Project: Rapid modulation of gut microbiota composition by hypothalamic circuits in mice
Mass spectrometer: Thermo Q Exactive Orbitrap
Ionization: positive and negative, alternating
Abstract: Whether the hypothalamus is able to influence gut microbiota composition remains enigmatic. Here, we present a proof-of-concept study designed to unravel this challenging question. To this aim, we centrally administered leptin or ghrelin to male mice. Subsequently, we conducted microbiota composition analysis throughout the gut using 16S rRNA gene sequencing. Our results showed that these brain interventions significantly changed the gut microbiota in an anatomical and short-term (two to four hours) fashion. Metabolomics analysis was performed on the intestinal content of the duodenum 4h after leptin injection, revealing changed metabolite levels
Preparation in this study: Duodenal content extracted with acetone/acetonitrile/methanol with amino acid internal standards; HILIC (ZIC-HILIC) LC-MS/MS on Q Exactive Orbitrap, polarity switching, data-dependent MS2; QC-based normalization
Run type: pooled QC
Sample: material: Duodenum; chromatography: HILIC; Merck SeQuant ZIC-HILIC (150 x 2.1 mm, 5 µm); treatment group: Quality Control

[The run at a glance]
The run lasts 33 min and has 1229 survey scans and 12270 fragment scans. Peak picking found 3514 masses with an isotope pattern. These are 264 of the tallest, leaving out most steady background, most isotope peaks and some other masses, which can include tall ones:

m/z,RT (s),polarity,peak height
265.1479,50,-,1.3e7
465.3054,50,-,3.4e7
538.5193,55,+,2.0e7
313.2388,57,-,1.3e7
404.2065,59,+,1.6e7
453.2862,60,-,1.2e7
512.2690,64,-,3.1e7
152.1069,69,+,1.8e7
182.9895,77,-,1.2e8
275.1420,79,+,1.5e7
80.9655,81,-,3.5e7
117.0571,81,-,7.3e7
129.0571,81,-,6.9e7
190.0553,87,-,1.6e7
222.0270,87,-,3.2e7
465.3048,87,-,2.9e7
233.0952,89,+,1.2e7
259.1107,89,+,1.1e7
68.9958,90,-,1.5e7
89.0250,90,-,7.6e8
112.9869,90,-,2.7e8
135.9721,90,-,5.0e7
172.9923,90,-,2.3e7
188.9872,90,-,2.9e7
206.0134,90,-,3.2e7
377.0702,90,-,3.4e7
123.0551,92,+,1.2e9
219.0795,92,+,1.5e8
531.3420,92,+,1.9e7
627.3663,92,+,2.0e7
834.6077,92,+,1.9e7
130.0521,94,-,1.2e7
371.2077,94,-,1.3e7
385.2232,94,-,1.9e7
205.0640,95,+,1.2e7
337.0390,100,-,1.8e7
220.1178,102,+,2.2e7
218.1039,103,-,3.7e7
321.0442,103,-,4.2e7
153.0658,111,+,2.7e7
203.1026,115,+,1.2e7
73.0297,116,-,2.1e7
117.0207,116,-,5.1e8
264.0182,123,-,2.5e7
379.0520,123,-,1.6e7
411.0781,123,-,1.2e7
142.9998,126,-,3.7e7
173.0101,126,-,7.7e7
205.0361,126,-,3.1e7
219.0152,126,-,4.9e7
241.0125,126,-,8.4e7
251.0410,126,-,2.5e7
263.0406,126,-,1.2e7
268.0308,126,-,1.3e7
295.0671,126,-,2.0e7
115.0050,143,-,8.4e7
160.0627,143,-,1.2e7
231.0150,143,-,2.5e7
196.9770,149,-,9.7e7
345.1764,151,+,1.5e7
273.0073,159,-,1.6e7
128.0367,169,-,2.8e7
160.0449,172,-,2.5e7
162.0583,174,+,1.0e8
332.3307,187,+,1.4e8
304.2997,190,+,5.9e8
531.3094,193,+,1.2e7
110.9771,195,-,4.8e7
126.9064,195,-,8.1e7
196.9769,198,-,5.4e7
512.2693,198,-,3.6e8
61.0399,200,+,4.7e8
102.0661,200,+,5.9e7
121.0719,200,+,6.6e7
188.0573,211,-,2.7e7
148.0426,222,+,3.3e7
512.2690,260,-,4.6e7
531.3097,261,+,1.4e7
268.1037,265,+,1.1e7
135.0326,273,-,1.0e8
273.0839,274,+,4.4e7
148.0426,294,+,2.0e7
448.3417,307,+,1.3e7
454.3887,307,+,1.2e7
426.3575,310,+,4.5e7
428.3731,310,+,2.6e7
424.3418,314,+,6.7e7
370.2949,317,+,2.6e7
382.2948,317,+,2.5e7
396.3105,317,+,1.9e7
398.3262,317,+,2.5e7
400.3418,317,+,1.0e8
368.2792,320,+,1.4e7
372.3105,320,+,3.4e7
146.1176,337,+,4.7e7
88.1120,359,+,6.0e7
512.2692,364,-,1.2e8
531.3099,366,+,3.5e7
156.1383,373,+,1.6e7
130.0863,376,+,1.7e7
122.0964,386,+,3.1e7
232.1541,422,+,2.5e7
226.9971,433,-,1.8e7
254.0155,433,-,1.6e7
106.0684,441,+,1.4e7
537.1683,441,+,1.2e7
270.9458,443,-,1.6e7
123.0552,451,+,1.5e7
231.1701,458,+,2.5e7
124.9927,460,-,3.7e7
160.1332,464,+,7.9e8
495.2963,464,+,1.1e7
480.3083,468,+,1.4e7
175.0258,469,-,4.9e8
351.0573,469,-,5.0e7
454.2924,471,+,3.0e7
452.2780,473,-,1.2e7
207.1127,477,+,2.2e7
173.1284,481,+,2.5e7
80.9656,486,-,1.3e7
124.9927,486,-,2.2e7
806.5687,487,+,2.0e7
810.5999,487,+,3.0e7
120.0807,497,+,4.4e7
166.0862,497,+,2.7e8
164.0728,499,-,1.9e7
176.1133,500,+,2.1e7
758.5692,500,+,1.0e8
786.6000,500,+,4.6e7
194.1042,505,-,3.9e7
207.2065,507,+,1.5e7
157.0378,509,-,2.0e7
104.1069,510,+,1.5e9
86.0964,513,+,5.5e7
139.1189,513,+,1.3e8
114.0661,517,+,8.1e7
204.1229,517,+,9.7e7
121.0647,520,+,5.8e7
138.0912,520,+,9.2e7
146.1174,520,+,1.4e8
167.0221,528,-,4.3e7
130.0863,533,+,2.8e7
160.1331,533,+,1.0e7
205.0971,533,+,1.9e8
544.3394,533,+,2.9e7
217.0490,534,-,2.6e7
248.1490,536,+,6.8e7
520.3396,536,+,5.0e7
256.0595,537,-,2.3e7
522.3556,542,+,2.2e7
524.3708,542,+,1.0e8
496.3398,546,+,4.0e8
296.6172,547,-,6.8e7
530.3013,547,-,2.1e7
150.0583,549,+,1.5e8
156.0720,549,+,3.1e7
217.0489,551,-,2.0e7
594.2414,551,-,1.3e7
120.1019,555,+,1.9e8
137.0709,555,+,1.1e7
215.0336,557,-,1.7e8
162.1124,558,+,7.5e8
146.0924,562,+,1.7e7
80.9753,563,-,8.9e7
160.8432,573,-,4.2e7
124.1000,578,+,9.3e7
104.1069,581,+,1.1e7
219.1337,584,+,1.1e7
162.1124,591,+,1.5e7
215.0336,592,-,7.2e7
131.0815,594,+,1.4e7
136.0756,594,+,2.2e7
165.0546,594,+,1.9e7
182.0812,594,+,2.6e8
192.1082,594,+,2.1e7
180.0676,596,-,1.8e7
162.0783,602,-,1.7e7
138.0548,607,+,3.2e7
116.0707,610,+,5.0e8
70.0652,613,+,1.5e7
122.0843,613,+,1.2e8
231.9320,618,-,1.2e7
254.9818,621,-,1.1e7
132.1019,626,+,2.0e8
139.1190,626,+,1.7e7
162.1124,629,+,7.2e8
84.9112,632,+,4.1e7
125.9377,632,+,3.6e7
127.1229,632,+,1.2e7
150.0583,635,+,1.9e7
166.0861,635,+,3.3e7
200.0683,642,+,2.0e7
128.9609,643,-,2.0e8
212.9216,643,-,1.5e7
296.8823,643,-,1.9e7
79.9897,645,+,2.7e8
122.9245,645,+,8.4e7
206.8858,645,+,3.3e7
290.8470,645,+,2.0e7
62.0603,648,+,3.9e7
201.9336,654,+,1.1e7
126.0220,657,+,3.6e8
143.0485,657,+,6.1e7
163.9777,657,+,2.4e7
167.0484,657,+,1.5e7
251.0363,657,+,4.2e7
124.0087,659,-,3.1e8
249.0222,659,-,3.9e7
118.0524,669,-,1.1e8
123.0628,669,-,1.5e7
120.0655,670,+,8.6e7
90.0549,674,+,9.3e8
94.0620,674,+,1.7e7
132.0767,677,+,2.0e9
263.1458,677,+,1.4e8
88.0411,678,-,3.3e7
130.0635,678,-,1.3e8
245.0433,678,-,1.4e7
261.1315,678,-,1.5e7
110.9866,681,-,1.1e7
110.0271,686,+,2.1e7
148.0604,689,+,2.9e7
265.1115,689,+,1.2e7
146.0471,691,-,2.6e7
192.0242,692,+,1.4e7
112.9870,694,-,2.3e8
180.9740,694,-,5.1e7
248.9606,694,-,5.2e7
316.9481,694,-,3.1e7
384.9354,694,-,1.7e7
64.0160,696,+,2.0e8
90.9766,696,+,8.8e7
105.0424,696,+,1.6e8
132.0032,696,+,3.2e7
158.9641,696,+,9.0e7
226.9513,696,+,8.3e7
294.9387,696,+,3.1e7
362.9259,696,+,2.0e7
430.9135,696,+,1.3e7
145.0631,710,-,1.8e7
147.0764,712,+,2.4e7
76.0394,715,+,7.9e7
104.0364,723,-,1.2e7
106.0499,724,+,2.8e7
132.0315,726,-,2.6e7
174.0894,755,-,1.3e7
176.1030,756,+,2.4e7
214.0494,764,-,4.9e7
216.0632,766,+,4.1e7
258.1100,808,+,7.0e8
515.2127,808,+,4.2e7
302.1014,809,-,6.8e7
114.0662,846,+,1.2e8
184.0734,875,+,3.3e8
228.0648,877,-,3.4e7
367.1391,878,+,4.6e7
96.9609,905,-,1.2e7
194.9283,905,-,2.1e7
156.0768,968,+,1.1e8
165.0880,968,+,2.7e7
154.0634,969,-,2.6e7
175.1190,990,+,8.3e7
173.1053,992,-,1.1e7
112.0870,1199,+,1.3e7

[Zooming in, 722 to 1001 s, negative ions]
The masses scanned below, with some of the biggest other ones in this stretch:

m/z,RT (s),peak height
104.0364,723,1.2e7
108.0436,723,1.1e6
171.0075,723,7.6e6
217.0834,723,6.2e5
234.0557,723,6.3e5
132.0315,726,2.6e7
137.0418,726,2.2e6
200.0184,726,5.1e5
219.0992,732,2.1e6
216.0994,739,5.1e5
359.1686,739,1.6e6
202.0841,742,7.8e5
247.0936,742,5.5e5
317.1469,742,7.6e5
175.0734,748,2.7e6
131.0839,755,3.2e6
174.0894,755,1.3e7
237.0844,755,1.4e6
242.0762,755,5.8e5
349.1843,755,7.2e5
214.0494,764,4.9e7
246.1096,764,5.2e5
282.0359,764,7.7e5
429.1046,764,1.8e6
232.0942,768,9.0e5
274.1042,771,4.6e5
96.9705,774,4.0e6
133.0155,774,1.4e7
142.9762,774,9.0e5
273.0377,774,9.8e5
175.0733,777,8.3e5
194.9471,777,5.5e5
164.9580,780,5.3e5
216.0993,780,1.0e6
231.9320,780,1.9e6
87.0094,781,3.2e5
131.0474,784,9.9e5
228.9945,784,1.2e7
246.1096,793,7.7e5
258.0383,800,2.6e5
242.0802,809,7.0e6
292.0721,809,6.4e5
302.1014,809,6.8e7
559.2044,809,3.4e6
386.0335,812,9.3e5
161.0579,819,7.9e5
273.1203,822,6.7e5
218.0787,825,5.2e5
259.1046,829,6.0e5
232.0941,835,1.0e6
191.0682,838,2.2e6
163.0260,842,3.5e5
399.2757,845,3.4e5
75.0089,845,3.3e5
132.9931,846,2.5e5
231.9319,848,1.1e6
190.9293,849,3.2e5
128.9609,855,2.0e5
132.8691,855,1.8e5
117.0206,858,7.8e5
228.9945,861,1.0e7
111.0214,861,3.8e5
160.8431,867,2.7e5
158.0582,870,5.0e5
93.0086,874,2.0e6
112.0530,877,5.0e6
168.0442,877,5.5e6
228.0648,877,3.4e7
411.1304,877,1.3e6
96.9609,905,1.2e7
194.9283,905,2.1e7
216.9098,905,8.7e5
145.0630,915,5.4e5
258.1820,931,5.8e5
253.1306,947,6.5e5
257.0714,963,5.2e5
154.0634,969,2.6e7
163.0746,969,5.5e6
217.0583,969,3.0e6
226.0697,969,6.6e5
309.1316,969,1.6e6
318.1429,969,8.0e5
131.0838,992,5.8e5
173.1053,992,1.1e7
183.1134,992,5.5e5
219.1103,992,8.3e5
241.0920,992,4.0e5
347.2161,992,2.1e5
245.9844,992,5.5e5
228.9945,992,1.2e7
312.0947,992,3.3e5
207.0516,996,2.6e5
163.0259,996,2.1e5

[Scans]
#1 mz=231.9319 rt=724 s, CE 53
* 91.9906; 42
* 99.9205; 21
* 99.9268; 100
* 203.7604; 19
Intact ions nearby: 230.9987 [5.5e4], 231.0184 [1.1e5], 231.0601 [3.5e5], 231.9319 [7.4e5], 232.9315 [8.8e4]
Likely inorganic or metal-containing ion.

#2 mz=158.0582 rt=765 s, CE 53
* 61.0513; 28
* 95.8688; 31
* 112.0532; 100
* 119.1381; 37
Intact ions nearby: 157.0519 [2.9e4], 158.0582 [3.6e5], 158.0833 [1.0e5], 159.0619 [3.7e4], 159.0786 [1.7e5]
Tentative composition C3H13NO4P-. A better scan would help confirm this.

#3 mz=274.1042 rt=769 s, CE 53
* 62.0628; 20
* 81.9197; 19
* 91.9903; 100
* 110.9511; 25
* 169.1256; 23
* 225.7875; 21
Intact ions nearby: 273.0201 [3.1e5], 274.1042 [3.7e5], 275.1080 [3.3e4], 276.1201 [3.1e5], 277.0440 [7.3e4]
Formula candidates: C10H16N3O6-, score 0.13.

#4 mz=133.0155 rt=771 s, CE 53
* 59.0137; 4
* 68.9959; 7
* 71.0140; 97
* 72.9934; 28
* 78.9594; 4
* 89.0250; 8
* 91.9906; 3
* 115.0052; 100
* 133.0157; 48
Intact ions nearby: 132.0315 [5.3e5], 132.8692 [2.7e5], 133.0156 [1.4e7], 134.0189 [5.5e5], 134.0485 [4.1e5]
Tentative composition C5HN4O-. A better scan would help confirm this.

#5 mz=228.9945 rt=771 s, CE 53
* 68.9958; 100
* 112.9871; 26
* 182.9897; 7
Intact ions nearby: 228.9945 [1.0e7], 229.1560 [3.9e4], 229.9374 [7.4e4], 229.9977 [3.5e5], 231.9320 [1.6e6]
Tentative composition C4H3F6O4-.
Peak assignments:
182.9897 C3HF6O2- loss of CH2O2
68.9958 CF3- loss of C3H3F3O4

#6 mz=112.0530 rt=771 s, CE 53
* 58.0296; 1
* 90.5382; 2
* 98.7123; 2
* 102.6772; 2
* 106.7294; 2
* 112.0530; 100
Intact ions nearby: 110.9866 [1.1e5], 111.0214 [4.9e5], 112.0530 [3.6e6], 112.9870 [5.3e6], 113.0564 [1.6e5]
Tentative composition C2H11NO2P-. Another ion of the same compound would help confirm this.

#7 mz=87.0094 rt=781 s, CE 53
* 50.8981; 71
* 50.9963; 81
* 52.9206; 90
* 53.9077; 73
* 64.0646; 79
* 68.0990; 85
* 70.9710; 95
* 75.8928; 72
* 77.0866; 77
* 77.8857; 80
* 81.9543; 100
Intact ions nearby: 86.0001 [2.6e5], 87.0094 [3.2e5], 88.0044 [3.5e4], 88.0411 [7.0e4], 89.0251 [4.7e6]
Likely inorganic or metal-containing ion.

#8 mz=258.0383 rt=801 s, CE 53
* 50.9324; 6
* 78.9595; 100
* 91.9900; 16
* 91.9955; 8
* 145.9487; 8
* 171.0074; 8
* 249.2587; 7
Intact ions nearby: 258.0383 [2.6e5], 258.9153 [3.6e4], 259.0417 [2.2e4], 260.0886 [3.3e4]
The ion is C6H13NO8P-.
Peak assignments:
171.0074 C3H8O6P- loss of C3H5NO2
78.9595 O3P- loss of C6H13NO5
Ranked candidates for C6H14NO8P [M-H]-:
Glucosamine-1P, NC1C(OP(=O)(O)O)OC(CO)C(O)C1O, p=0.14
glycero-3-phosphoserine, NC(COP(=O)(O)OCC(O)CO)C(=O)O, p=0.12
something else, p=0.74

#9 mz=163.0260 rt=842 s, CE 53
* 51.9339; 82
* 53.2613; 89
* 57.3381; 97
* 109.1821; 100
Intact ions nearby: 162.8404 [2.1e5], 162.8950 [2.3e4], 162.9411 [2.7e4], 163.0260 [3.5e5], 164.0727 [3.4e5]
Tentative composition C6H3N4O2-. A better scan would help confirm this. Some main peaks are unassigned, so the spectrum may be mixed.

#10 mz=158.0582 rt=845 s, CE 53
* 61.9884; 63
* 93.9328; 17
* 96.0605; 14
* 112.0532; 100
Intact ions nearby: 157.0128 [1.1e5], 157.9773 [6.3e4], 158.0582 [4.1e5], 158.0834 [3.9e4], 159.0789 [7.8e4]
Tentative composition C3H13NO4P-. A better scan would help confirm this.

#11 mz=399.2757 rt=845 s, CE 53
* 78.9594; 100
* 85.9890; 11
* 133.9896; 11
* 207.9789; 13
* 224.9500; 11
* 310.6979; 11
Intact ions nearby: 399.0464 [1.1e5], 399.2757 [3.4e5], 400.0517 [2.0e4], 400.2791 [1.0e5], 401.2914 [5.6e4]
Tentative composition C22H39O6-. A better scan would help confirm this. Some main peaks are unassigned, so the spectrum may be mixed.

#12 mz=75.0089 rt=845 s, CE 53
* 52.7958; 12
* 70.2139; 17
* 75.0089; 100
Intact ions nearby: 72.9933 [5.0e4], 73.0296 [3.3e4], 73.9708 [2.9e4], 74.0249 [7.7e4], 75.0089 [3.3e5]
The ion is C2H3O3-. A better scan would help confirm this.

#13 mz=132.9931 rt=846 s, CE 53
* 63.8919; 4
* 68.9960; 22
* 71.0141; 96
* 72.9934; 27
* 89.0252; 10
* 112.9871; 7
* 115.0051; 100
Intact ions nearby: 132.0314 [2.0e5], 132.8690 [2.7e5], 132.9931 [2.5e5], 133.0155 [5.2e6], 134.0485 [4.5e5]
Low-mass fragments fit 71.0141 C3H3O2-. The spectrum may be mixed.

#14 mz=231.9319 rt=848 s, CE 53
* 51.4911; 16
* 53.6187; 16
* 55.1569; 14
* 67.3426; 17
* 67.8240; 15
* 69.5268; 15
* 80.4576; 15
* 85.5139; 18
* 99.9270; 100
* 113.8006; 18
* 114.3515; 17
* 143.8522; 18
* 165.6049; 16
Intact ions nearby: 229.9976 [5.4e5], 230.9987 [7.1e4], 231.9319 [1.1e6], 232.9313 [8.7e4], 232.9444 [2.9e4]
Likely inorganic or metal-containing ion. A better scan would help confirm this.

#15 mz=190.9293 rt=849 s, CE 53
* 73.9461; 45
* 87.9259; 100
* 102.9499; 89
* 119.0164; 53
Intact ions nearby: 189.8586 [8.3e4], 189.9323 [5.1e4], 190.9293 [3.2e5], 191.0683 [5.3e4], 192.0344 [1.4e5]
Likely inorganic or metal-containing ion.

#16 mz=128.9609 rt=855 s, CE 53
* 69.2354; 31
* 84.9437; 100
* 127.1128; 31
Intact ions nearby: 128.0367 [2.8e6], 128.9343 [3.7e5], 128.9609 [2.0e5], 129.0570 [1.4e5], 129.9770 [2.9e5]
Likely inorganic or metal-containing ion. A better scan would help confirm this. The spectrum may be mixed.

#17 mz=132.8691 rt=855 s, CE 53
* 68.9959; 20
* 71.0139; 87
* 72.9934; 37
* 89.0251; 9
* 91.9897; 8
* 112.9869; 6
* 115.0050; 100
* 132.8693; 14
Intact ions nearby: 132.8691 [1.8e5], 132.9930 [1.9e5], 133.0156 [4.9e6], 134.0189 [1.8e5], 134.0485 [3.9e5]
No confident match or formula. The spectrum may be mixed.

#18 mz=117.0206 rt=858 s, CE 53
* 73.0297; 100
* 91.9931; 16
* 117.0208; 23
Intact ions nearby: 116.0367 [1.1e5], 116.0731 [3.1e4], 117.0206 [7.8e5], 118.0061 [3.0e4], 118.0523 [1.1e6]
Tentative composition C5HN4-. Another ion of the same compound would help confirm this.

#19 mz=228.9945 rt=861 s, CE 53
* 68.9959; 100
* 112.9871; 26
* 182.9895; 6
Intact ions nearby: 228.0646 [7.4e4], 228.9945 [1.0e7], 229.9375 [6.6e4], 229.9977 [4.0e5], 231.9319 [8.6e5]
Tentative composition C4H3F6O4-.
Peak assignments:
182.9895 C3HF6O2- loss of CH2O2
68.9959 CF3- loss of C3H3F3O4

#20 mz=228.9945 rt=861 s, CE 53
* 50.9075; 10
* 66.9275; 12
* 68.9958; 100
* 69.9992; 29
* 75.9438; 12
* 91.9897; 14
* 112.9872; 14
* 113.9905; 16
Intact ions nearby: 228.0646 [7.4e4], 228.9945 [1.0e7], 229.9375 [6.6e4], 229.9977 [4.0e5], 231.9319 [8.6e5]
The ion is C4H3F6O4-. A better scan would help confirm this.

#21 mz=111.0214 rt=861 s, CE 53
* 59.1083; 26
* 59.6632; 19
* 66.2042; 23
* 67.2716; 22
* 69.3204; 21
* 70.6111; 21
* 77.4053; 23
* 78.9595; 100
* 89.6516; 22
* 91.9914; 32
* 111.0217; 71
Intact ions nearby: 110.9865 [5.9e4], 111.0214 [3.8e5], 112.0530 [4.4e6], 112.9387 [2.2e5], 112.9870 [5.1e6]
Likely inorganic or metal-containing ion. A better scan would help confirm this.

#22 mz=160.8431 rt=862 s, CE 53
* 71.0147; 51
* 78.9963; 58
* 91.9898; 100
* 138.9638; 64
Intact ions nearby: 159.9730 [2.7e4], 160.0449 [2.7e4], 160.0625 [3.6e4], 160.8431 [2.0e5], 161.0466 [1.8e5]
Likely inorganic or metal-containing ion. A better scan would help confirm this.

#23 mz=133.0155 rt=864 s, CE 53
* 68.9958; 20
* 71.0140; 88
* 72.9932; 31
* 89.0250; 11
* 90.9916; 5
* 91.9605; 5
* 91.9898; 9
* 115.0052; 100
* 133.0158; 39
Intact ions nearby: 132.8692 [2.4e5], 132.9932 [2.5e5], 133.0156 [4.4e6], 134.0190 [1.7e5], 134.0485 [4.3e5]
Tentative composition C5HN4O-. A better scan would help confirm this.

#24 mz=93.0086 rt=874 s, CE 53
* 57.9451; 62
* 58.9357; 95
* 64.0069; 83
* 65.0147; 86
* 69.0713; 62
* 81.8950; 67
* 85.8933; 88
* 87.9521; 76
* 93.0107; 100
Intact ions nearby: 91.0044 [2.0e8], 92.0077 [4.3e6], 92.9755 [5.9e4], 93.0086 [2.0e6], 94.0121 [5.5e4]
Likely inorganic or metal-containing ion.

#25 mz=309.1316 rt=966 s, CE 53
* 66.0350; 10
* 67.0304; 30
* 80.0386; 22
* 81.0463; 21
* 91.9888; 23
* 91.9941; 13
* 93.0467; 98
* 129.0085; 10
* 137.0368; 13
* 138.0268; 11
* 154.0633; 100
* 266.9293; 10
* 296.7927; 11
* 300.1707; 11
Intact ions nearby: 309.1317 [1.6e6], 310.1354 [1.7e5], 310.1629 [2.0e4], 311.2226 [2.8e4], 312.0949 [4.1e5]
The ion is C12H17N6O4-. Another ion of the same compound would help confirm this.
Peak assignments:
93.0467 C5H5N2-
81.0463 C4H5N2-
80.0386 C4H4N2-•
67.0304 C3H3N2-
66.0350 C4H4N-

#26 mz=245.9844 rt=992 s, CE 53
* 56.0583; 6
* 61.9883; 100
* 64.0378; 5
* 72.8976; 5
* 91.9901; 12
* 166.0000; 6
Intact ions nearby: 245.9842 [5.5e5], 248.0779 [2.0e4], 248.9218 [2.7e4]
Formula candidates: C4H9NO7PS-, score 0.53.

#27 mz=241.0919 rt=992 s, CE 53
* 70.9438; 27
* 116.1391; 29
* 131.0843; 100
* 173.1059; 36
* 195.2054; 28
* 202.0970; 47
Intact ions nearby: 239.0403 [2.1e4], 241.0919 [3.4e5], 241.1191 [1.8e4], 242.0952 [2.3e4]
Tentative composition C7H14N4NaO4-. Another ion of the same compound would help confirm this. Some main peaks are unassigned, so the spectrum may be mixed.

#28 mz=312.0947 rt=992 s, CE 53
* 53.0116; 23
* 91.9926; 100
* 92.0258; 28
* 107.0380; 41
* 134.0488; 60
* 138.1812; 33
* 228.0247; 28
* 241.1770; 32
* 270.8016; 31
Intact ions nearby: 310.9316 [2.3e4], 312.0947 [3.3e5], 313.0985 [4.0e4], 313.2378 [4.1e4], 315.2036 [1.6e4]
Tentative composition C11H14N5O6-. Some main peaks are unassigned, so the spectrum may be mixed.

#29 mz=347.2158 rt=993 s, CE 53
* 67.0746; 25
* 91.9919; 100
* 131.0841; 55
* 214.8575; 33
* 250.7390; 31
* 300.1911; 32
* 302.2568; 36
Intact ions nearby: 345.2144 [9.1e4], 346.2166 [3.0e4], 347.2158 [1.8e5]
Tentative composition C12H27N8O4-. Another ion of the same compound would help confirm this.

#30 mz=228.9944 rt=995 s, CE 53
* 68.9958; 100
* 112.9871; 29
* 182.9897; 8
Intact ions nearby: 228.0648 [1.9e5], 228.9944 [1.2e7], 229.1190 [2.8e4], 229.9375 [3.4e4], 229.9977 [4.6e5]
Tentative composition C4H3F6O4-.
Peak assignments:
182.9897 C3HF6O2- loss of CH2O2
68.9958 CF3- loss of C3H3F3O4

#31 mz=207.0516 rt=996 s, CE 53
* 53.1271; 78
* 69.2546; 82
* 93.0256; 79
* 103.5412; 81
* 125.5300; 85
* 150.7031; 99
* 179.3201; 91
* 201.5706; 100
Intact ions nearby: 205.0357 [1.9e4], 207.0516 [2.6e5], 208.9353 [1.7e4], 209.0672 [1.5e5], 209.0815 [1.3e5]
Tentative composition C7H11O7-. A better scan would help confirm this. Some main peaks are unassigned, so the spectrum may be mixed.

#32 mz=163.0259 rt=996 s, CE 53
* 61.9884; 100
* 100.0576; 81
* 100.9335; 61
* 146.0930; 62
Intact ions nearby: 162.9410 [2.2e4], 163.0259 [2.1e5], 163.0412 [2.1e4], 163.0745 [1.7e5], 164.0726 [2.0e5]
Tentative composition C6H3N4O2-. A better scan would help confirm this. Some main peaks are unassigned, so the spectrum may be mixed. The spectrum may be mixed.

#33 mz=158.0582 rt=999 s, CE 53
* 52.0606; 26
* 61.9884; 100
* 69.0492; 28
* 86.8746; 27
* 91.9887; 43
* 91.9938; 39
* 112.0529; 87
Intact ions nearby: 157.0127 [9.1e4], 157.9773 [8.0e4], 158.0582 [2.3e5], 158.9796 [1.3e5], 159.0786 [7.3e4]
Tentative composition C3H13NO4P-. A better scan would help confirm this.

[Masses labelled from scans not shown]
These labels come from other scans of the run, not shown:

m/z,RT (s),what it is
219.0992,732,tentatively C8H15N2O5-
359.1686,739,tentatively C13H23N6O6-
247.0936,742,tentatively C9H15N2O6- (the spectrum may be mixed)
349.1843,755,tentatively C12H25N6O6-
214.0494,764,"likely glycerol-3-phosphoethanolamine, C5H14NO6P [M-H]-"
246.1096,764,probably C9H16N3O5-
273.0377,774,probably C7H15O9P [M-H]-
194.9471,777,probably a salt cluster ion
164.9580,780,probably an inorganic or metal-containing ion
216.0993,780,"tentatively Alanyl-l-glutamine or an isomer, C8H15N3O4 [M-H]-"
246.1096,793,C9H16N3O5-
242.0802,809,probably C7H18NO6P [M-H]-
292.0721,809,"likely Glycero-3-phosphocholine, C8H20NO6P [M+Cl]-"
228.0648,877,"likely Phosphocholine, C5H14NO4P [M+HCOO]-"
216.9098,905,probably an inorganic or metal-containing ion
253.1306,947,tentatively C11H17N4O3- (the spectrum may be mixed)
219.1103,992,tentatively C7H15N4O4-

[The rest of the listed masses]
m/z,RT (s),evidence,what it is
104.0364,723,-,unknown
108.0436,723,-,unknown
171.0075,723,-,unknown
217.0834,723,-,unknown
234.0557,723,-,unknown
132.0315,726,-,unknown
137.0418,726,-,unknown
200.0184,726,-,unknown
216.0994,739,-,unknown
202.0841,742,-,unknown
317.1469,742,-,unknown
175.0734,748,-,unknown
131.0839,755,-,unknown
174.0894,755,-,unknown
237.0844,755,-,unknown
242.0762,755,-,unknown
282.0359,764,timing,probably [M-H+HCOONa]- of the molecule that gives 214.0494 (likely glycerol-3-phosphoethanolamine)
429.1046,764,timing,probably [2M-H]- of the molecule that gives 214.0494 (likely glycerol-3-phosphoethanolamine)
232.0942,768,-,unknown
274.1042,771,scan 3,unknown
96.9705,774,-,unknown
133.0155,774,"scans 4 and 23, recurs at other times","tentatively C5HN4O- (perhaps background, or a peak's tail)"
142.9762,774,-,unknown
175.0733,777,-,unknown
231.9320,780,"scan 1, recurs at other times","probably an inorganic or metal-containing ion (perhaps background, or a peak's tail)"
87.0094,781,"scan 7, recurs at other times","probably an inorganic or metal-containing ion (perhaps background, or a peak's tail)"
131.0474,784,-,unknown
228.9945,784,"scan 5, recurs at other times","tentatively C4H3F6O4- (perhaps background, or a peak's tail)"
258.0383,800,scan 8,C6H13NO8P-
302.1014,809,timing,probably [M+HCOO]- of the molecule that gives 292.0721 (likely Glycero-3-phosphocholine)
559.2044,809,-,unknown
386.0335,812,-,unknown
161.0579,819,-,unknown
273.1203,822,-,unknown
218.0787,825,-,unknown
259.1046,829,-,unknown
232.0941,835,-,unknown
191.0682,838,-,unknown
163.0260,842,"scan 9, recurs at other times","tentatively C6H3N4O2- (the spectrum may be mixed) (perhaps background, or a peak's tail)"
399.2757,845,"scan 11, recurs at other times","tentatively C22H39O6- (the spectrum may be mixed) (perhaps background, or a peak's tail)"
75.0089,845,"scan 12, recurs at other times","probably C2H3O3- (perhaps background, or a peak's tail)"
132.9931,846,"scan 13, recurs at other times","unknown (perhaps background, or a peak's tail)"
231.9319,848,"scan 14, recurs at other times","probably an inorganic or metal-containing ion (perhaps background, or a peak's tail)"
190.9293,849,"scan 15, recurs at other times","probably an inorganic or metal-containing ion (perhaps background, or a peak's tail)"
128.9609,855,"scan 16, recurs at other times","probably an inorganic or metal-containing ion (perhaps background, or a peak's tail)"
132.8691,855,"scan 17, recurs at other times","unknown (perhaps background, or a peak's tail)"
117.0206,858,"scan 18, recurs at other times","tentatively C5HN4- (perhaps background, or a peak's tail)"
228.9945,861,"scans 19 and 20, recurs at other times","tentatively C4H3F6O4- (perhaps background, or a peak's tail)"
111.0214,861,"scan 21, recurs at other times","probably an inorganic or metal-containing ion (perhaps background, or a peak's tail)"
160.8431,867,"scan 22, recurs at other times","probably an inorganic or metal-containing ion (perhaps background, or a peak's tail)"
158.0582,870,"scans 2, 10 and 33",tentatively C3H13NO4P-
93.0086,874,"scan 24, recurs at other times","probably an inorganic or metal-containing ion (perhaps background, or a peak's tail)"
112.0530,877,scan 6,tentatively C2H11NO2P-
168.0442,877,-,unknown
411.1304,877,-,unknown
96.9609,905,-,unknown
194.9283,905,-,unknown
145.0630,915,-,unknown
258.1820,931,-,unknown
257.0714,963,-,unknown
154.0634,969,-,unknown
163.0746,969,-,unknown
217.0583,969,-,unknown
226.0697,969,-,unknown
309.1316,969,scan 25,probably C12H17N6O4-
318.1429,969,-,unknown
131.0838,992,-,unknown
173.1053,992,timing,probably [M-H]- of the molecule that gives 219.1103 (tentatively C6H14N4O2)
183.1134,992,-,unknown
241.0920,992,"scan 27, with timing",probably [M-H+HCOONa]- of the molecule that gives 219.1103 (tentatively C6H14N4O2)
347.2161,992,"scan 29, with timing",probably [2M-H]- of the molecule that gives 219.1103 (tentatively C6H14N4O2)
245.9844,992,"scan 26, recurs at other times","unknown (perhaps background, or a peak's tail)"
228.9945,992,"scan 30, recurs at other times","tentatively C4H3F6O4- (perhaps background, or a peak's tail)"
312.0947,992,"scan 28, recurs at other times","tentatively C11H14N5O6- (the spectrum may be mixed) (perhaps background, or a peak's tail)"
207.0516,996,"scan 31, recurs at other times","tentatively C7H11O7- (the spectrum may be mixed) (perhaps background, or a peak's tail)"
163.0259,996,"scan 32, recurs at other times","tentatively C6H3N4O2- (the spectrum may be mixed) (perhaps background, or a peak's tail)"

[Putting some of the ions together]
- At 764 s, 3 masses probably come from one molecule, likely glycerol-3-phosphoethanolamine (C5H14NO6P): 214.0494 [M-H]-, 282.0359 [M-H+HCOONa]- and 429.1046 [2M-H]-.
- At 809 s, 2 masses probably come from one molecule, likely Glycero-3-phosphocholine (C8H20NO6P): 292.0721 [M+Cl]- and 302.1014 [M+HCOO]-.
- At 992 s, 4 masses probably come from one molecule, C6H14N4O2: 219.1103 [M+HCOO]-, 173.1053 [M-H]-, 241.0920 [M-H+HCOONa]- and 347.2161 [2M-H]-.